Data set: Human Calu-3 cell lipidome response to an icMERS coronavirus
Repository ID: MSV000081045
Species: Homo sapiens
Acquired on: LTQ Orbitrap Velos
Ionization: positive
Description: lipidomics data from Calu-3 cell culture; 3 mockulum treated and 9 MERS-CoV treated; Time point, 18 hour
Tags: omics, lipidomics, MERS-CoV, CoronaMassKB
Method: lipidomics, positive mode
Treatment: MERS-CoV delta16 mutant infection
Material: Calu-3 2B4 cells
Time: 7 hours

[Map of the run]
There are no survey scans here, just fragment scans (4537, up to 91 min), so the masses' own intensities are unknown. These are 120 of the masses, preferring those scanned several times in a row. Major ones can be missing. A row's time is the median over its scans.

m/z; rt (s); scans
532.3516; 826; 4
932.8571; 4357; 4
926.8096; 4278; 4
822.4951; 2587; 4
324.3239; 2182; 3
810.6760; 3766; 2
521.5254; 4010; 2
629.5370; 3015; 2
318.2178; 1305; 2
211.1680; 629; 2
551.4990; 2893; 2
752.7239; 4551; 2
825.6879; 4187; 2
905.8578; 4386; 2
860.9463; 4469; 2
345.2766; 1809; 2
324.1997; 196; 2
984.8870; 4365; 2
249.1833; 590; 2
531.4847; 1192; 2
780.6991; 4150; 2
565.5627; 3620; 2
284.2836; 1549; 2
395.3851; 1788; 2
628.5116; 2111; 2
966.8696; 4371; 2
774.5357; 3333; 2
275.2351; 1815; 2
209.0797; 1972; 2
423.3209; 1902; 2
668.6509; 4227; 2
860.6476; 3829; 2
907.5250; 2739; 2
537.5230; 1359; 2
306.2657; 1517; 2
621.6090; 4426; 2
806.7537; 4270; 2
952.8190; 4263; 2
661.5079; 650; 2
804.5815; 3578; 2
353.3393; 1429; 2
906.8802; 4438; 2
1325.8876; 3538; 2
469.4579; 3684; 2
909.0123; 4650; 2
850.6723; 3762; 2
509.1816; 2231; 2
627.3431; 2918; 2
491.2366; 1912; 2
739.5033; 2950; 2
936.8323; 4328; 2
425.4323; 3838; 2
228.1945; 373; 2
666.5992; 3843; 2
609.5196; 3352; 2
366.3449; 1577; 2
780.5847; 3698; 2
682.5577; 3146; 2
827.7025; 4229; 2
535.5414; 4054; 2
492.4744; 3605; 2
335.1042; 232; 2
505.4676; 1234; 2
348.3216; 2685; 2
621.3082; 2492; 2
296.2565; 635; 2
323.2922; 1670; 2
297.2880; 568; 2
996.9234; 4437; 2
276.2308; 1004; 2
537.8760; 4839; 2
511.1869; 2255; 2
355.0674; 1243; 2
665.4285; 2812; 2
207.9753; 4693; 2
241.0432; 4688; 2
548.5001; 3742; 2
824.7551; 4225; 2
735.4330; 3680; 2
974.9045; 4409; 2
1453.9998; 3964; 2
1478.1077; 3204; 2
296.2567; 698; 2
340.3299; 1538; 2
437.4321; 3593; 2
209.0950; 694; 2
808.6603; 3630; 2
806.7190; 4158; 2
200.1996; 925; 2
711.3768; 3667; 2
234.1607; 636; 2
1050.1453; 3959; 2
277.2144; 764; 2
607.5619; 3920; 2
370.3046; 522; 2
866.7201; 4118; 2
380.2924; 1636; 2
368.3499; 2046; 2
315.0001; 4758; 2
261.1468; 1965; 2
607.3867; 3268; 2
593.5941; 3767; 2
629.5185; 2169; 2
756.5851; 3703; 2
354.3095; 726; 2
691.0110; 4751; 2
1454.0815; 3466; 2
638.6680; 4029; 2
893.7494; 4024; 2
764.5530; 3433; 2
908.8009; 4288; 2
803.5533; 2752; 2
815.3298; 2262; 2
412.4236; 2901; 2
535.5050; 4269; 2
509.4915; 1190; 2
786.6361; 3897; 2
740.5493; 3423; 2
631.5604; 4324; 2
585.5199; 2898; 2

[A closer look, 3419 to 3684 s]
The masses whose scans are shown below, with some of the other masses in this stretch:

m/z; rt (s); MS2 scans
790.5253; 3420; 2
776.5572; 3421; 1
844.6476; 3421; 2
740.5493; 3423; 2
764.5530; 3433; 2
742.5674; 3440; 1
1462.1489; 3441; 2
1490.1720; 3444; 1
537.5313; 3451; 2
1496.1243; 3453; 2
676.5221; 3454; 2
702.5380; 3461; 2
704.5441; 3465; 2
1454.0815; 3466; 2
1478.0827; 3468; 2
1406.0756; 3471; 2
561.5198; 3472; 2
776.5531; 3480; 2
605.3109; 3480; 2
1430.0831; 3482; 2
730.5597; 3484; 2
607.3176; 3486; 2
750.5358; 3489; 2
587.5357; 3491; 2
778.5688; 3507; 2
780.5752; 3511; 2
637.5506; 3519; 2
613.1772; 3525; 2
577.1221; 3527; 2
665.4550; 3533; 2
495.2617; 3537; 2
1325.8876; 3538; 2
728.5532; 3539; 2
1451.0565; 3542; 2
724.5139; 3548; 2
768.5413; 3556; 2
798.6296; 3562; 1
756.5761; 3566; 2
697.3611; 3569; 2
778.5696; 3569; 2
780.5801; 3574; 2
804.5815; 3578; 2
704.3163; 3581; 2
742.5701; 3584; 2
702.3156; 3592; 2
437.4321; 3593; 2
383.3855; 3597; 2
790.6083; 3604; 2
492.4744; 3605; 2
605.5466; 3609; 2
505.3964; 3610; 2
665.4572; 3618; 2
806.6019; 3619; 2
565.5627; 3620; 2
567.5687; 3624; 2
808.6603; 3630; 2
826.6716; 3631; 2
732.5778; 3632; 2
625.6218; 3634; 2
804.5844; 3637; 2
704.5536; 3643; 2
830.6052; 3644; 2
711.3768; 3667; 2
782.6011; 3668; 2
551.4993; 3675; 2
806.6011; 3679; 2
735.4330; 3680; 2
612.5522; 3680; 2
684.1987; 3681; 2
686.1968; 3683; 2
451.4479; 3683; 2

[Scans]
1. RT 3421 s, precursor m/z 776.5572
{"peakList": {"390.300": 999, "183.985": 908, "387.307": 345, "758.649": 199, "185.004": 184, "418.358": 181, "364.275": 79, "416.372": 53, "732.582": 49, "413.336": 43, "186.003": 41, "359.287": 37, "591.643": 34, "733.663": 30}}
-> Best ion formula, uncertain: C45H79NO7P+. This scan alone may not settle the call.

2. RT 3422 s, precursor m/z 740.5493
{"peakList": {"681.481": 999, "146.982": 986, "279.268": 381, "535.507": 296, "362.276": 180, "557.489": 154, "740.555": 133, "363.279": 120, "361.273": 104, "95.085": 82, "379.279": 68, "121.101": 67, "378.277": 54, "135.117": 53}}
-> Likely formula C40H80NO7P ([M+Na]+, ion C40H80NNaO7P+). Confidence 0.87. Class: Glycerophospholipids.
Fragment ions:
95.085 C7H11+
121.101 C9H13+
135.117 C10H15+
146.982 C2H5NaO4P+
279.268 C19H35O+
361.273 C23H37O3+
379.279 C21H40NaO4+
535.507 C35H67O3+
681.481 C37H71NaO7P+ (C3H9N lost)
740.555 C40H80NNaO7P+ (precursor)

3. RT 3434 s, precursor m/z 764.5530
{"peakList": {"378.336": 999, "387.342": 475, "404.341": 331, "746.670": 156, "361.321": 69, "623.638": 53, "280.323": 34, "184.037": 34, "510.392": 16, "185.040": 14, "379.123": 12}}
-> Composition C44H79NO7P+; not identified further. Confidence 0.97. Class: Glycerophospholipids. This scan alone may not settle the call.
Fragment ions:
378.336 C24H44NO2+

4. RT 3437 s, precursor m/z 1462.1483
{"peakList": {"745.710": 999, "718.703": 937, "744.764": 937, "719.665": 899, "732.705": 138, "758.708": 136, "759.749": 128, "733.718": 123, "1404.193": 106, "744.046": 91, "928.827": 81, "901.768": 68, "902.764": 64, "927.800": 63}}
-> Composition C80H164N2NaO14P2+; not identified further. This ion alone may not settle the call. Much of the strong signal is not assigned to this ion.

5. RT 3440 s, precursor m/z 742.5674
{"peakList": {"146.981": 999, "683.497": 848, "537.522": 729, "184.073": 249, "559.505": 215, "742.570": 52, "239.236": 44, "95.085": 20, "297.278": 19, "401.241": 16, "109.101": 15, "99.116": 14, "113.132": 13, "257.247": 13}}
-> Best ion formula, uncertain: C40H82NNaO7P+. Confidence 0.71. Class: Glycerophospholipids.
Fragment ions:
146.981 C2H5NaO4P+
239.236 C16H31O+
537.522 C35H69O3+
683.497 C37H73NaO7P+ (C3H9N lost)
742.570 C40H82NNaO7P+ (precursor)

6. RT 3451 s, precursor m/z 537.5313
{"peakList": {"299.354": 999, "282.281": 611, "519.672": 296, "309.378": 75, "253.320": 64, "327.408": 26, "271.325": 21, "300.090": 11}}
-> Composition C34H69N2O2+; not identified further. This scan alone may not settle the call.

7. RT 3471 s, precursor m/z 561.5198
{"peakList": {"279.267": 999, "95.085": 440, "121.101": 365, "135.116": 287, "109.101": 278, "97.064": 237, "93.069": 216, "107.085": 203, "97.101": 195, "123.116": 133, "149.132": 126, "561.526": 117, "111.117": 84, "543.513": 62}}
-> Likely formula C37H68O3 ([M+H]+, ion C37H69O3+). Confidence 0.82.
Fragment ions:
93.069 C7H9+
95.085 C7H11+
97.064 C6H9O+
97.101 C7H13+
107.085 C8H11+
109.101 C8H13+
111.117 C8H15+
121.101 C9H13+
123.116 C9H15+
135.116 C10H15+
149.132 C11H17+
279.267 C19H35O+
543.513 C37H67O2+ (H2O lost)
561.526 C37H69O3+ (precursor)

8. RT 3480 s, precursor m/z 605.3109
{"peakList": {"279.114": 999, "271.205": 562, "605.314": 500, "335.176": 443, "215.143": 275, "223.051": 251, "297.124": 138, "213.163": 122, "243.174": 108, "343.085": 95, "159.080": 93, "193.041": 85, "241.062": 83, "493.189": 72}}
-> Level 2: Bis (2,4-di-tert-butylphenyl) pentaerythritol diphosphite | C33H50O6P2 | [M+H]+ | CC(C)(C)c1ccc(OP2OCC3(CO2)COP(Oc2ccc(C(C)(C)C)cc2C(C)(C)C)OC3)c(C(C)(C)C)c1.
Fragment ions:
159.080 C11H11O+
213.163 C16H21+
215.143 C15H19O+
223.051 C11H12O3P+
243.174 C17H23O+
271.205 C19H27O+
279.114 C15H20O3P+
335.176 C19H28O3P+
605.314 C33H51O6P2+ (precursor)

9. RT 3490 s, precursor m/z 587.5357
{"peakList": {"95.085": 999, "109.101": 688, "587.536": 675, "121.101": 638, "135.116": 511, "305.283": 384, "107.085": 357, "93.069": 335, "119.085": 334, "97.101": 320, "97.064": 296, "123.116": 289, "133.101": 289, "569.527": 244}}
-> Best ion formula, uncertain: C39H71O3+. Confidence 0.71.
Fragment ions:
93.069 C7H9+
95.085 C7H11+
97.064 C6H9O+
97.101 C7H13+
107.085 C8H11+
109.101 C8H13+
119.085 C9H11+
121.101 C9H13+
123.116 C9H15+
133.101 C10H13+
135.116 C10H15+
305.283 C21H37O+
569.527 C39H69O2+ (H2O lost)
587.536 C39H71O3+ (precursor)

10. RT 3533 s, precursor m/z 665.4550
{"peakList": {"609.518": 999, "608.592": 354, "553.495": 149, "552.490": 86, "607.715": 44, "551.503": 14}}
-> Best ion formula, uncertain: C42H64O4P+. The selected precursor is its M+2 isotope peak.

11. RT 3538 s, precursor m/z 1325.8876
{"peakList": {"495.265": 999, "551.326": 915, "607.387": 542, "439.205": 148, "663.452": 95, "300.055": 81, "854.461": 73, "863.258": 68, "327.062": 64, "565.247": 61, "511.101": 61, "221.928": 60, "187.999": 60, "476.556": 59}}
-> Best ion formula, uncertain: C84H127O8P2+. This ion alone may not settle the call. Much of the strong signal is not assigned to this ion.

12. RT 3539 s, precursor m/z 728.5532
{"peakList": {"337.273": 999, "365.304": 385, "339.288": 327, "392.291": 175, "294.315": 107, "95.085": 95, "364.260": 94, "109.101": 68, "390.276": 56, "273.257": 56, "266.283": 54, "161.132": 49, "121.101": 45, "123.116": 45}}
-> Likely formula C41H78NO7P ([M+H]+, ion C41H79NO7P+). Confidence 1.00. Class: Glycerophospholipids.
Fragment ions:
95.085 C7H11+
109.101 C8H13+
121.101 C9H13+
123.116 C9H15+
161.132 C12H17+
266.283 C18H36N+
273.257 C20H33+
294.315 C20H40N+
337.273 C21H37O3+
339.288 C21H39O3+
364.260 C18H39NO4P+
365.304 C23H41O3+
390.276 C20H41NO4P+
392.291 C20H43NO4P+

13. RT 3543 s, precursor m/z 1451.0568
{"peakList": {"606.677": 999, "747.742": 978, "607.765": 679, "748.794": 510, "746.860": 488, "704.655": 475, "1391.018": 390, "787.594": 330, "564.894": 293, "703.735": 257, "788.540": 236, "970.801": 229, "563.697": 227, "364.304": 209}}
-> Best ion formula, uncertain: C79H154NO17P2+. Much of the strong signal is not assigned to this ion.

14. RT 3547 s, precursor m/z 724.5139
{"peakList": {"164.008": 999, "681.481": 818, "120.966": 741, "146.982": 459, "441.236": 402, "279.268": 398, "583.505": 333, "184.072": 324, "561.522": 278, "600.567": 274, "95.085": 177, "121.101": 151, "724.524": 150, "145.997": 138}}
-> Low-mass fragments fit 121.101 C9H13+, 95.085 C7H11+.

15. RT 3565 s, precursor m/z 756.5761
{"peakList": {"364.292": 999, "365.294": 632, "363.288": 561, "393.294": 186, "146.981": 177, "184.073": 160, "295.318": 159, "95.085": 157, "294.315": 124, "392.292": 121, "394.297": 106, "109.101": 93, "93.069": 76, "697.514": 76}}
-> Low-mass fragments fit 109.101 C8H13+, 95.085 C7H11+, 93.069 C7H9+.

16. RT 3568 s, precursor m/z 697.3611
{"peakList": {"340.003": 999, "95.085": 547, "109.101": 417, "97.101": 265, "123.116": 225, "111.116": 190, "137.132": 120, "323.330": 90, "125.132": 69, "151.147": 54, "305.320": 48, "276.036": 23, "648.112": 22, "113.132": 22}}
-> Low-mass fragments fit 137.132 C10H17+, 125.132 C9H17+, 123.116 C9H15+, 111.116 C8H15+, 109.101 C8H13+, 97.101 C7H13+, 95.085 C7H11+.

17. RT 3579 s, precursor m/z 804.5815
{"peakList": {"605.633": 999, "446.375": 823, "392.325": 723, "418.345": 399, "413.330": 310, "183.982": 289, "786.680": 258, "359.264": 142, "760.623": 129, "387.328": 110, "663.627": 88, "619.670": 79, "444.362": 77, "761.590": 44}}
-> Composition C47H83NO7P+; not identified further. This scan alone may not settle the call. Much of the strong signal is not assigned to this ion.

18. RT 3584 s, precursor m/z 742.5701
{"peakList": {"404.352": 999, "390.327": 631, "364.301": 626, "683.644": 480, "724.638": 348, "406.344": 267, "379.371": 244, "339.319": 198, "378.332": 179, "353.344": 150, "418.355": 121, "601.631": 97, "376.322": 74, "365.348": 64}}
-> Composition C42H81NO7P+; not identified further. This scan alone may not settle the call.

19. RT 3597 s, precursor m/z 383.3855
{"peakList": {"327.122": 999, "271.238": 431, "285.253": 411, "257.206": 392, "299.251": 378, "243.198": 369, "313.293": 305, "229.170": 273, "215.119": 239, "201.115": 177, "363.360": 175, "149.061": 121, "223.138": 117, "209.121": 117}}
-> Best ion formula, uncertain: C25H51O2+. This scan alone may not settle the call. Much of the strong signal is not assigned to this ion.

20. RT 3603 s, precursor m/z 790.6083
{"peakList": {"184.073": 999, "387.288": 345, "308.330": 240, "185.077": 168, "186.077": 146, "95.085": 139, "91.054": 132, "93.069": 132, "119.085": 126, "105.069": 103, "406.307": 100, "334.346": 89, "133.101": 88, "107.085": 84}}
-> Low-mass fragments fit 133.101 C10H13+, 119.085 C9H11+, 107.085 C8H11+, 105.069 C8H9+, 95.085 C7H11+, 93.069 C7H9+, 91.054 C7H7+.

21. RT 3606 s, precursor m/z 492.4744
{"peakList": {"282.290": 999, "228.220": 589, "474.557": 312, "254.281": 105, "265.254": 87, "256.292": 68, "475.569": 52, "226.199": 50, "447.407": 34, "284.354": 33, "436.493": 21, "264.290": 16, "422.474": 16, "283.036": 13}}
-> Composition C32H62NO2+; not identified further. This scan alone may not settle the call.

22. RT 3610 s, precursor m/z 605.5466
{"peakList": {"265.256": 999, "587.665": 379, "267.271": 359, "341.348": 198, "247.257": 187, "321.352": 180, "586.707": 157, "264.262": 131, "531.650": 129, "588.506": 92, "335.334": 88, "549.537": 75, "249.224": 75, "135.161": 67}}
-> Best ion formula, uncertain: C39H73O4+.

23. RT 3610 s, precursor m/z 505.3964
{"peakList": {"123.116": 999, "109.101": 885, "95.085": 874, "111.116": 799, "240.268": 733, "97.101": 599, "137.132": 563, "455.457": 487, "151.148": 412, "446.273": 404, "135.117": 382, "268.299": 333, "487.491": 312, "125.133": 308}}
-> Best ion formula, uncertain: C30H53N2O4+. Confidence 0.72.
Fragment ions:
95.085 C7H11+
97.101 C7H13+
109.101 C8H13+
111.116 C8H15+
123.116 C9H15+
125.133 C9H17+
135.117 C10H15+
137.132 C10H17+
151.148 C11H19+
240.268 C16H34N+
268.299 C18H38N+

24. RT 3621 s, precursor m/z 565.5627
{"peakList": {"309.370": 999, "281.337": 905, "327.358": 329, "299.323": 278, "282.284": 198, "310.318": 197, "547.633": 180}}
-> Composition C36H73N2O2+; not identified further. This scan alone may not settle the call. Much of the strong signal is not assigned to this ion.

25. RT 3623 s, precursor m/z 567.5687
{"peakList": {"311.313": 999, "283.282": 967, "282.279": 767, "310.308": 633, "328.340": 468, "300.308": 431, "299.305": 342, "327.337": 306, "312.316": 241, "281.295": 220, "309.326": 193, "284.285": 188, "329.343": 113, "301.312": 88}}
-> Composition C36H73N2O2+; not identified further. The selected precursor is its M+2 isotope peak.

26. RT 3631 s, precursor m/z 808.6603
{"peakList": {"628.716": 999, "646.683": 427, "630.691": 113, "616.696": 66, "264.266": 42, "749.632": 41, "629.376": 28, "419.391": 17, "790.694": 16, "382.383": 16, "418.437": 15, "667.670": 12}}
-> Composition C48H90NO8+; not identified further. This scan alone may not settle the call. Much of the strong signal is not assigned to this ion.

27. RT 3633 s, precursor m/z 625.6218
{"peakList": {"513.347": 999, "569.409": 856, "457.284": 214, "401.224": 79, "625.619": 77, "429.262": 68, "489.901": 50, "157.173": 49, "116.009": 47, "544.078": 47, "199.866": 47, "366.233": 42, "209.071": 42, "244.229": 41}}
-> Reads as inorganic or metal-containing ion. This scan alone may not settle the call. Confidence 0.78.

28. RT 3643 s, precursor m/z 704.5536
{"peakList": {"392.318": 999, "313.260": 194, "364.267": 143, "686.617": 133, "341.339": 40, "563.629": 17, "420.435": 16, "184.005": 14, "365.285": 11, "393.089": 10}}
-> Composition C39H79NO7P+; not identified further. This scan alone may not settle the call. Much of the strong signal is not assigned to this ion.

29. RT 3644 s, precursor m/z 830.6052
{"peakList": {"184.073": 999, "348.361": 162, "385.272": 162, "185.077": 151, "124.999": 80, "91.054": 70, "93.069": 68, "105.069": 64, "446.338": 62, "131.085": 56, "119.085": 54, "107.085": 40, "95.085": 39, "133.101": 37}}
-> Low-mass fragments fit 131.085 C10H11+, 119.085 C9H11+, 105.069 C8H9+, 93.069 C7H9+, 91.054 C7H7+.

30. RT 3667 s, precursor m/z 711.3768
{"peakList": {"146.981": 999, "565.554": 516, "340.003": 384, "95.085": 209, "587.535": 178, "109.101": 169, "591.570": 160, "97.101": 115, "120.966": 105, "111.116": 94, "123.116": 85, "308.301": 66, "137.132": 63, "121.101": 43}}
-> Low-mass fragments fit 137.132 C10H17+, 123.116 C9H15+, 111.116 C8H15+, 109.101 C8H13+, 97.101 C7H13+, 95.085 C7H11+.

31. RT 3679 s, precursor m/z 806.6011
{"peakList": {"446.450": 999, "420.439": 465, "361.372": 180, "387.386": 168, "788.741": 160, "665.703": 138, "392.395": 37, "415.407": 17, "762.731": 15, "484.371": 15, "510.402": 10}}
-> Composition C47H85NO7P+; not identified further. This scan alone may not settle the call.

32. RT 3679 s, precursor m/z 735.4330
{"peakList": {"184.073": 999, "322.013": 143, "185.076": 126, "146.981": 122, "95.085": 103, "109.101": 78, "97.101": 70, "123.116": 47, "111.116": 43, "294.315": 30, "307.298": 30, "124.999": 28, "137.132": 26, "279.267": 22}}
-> Low-mass fragments fit 109.101 C8H13+, 97.101 C7H13+, 95.085 C7H11+.

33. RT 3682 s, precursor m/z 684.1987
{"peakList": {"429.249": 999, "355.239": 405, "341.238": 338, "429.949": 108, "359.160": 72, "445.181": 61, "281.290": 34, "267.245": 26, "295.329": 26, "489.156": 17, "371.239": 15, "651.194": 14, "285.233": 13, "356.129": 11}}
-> Reads as siloxane background ion. This scan alone may not settle the call. Confidence 0.93.

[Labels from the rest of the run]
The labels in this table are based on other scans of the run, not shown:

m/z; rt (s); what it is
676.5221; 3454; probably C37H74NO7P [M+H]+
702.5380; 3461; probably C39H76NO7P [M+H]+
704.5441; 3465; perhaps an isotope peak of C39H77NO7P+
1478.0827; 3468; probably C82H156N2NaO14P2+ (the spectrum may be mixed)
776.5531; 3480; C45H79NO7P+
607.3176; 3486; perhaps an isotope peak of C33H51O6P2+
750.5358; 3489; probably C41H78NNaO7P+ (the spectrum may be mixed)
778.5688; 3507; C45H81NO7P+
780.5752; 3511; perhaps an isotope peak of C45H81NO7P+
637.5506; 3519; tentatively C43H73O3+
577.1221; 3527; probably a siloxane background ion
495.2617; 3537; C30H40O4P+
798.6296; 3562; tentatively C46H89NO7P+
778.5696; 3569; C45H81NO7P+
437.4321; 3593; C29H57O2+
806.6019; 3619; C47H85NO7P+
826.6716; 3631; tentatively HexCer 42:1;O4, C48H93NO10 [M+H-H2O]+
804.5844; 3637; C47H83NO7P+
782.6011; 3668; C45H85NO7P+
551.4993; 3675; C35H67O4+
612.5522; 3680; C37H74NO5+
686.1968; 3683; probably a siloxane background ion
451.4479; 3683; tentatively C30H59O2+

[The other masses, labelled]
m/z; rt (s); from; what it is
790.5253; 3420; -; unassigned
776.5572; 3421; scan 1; tentatively C45H79NO7P+
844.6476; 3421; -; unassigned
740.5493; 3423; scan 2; probably C40H80NO7P [M+Na]+
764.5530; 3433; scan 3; probably C44H79NO7P+
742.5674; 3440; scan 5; tentatively C40H82NNaO7P+
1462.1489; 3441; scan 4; probably C80H164N2NaO14P2+ (the spectrum may be mixed)
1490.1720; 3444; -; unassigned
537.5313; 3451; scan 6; probably C34H69N2O2+
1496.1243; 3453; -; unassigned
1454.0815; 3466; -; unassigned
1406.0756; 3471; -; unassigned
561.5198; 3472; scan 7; probably C37H68O3 [M+H]+
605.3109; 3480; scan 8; putatively Bis (2,4-di-tert-butylphenyl) pentaerythritol diphosphite, C33H50O6P2 [M+H]+, usually a lab contaminant
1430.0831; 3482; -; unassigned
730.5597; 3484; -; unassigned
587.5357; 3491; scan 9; tentatively C39H71O3+
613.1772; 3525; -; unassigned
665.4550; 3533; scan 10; perhaps an isotope peak of C42H64O4P+
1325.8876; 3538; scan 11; tentatively C84H127O8P2+ (the spectrum may be mixed)
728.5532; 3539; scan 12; probably C41H78NO7P [M+H]+
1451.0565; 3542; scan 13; tentatively C79H154NO17P2+ (the spectrum may be mixed)
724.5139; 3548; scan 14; unassigned
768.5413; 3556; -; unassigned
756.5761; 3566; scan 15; unassigned
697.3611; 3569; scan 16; unassigned
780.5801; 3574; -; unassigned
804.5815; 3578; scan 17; probably C47H83NO7P+ (the spectrum may be mixed)
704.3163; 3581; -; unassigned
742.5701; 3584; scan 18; probably C42H81NO7P+
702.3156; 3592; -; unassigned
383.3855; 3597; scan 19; tentatively C25H51O2+ (the spectrum may be mixed)
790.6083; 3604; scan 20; unassigned
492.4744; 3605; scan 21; probably C32H62NO2+
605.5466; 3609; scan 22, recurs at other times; tentatively C39H73O4+ (perhaps background, or a peak's tail)
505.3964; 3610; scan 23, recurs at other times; tentatively C30H53N2O4+ (perhaps background, or a peak's tail)
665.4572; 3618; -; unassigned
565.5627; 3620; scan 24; probably C36H73N2O2+ (the spectrum may be mixed)
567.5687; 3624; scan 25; perhaps an isotope peak of C36H73N2O2+
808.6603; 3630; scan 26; probably C48H90NO8+ (the spectrum may be mixed)
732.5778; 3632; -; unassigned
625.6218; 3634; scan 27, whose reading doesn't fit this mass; unassigned
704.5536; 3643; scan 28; probably C39H79NO7P+ (the spectrum may be mixed)
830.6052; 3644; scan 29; unassigned
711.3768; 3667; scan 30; unassigned
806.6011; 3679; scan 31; probably C47H85NO7P+
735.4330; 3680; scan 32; unassigned
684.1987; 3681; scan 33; probably a siloxane background ion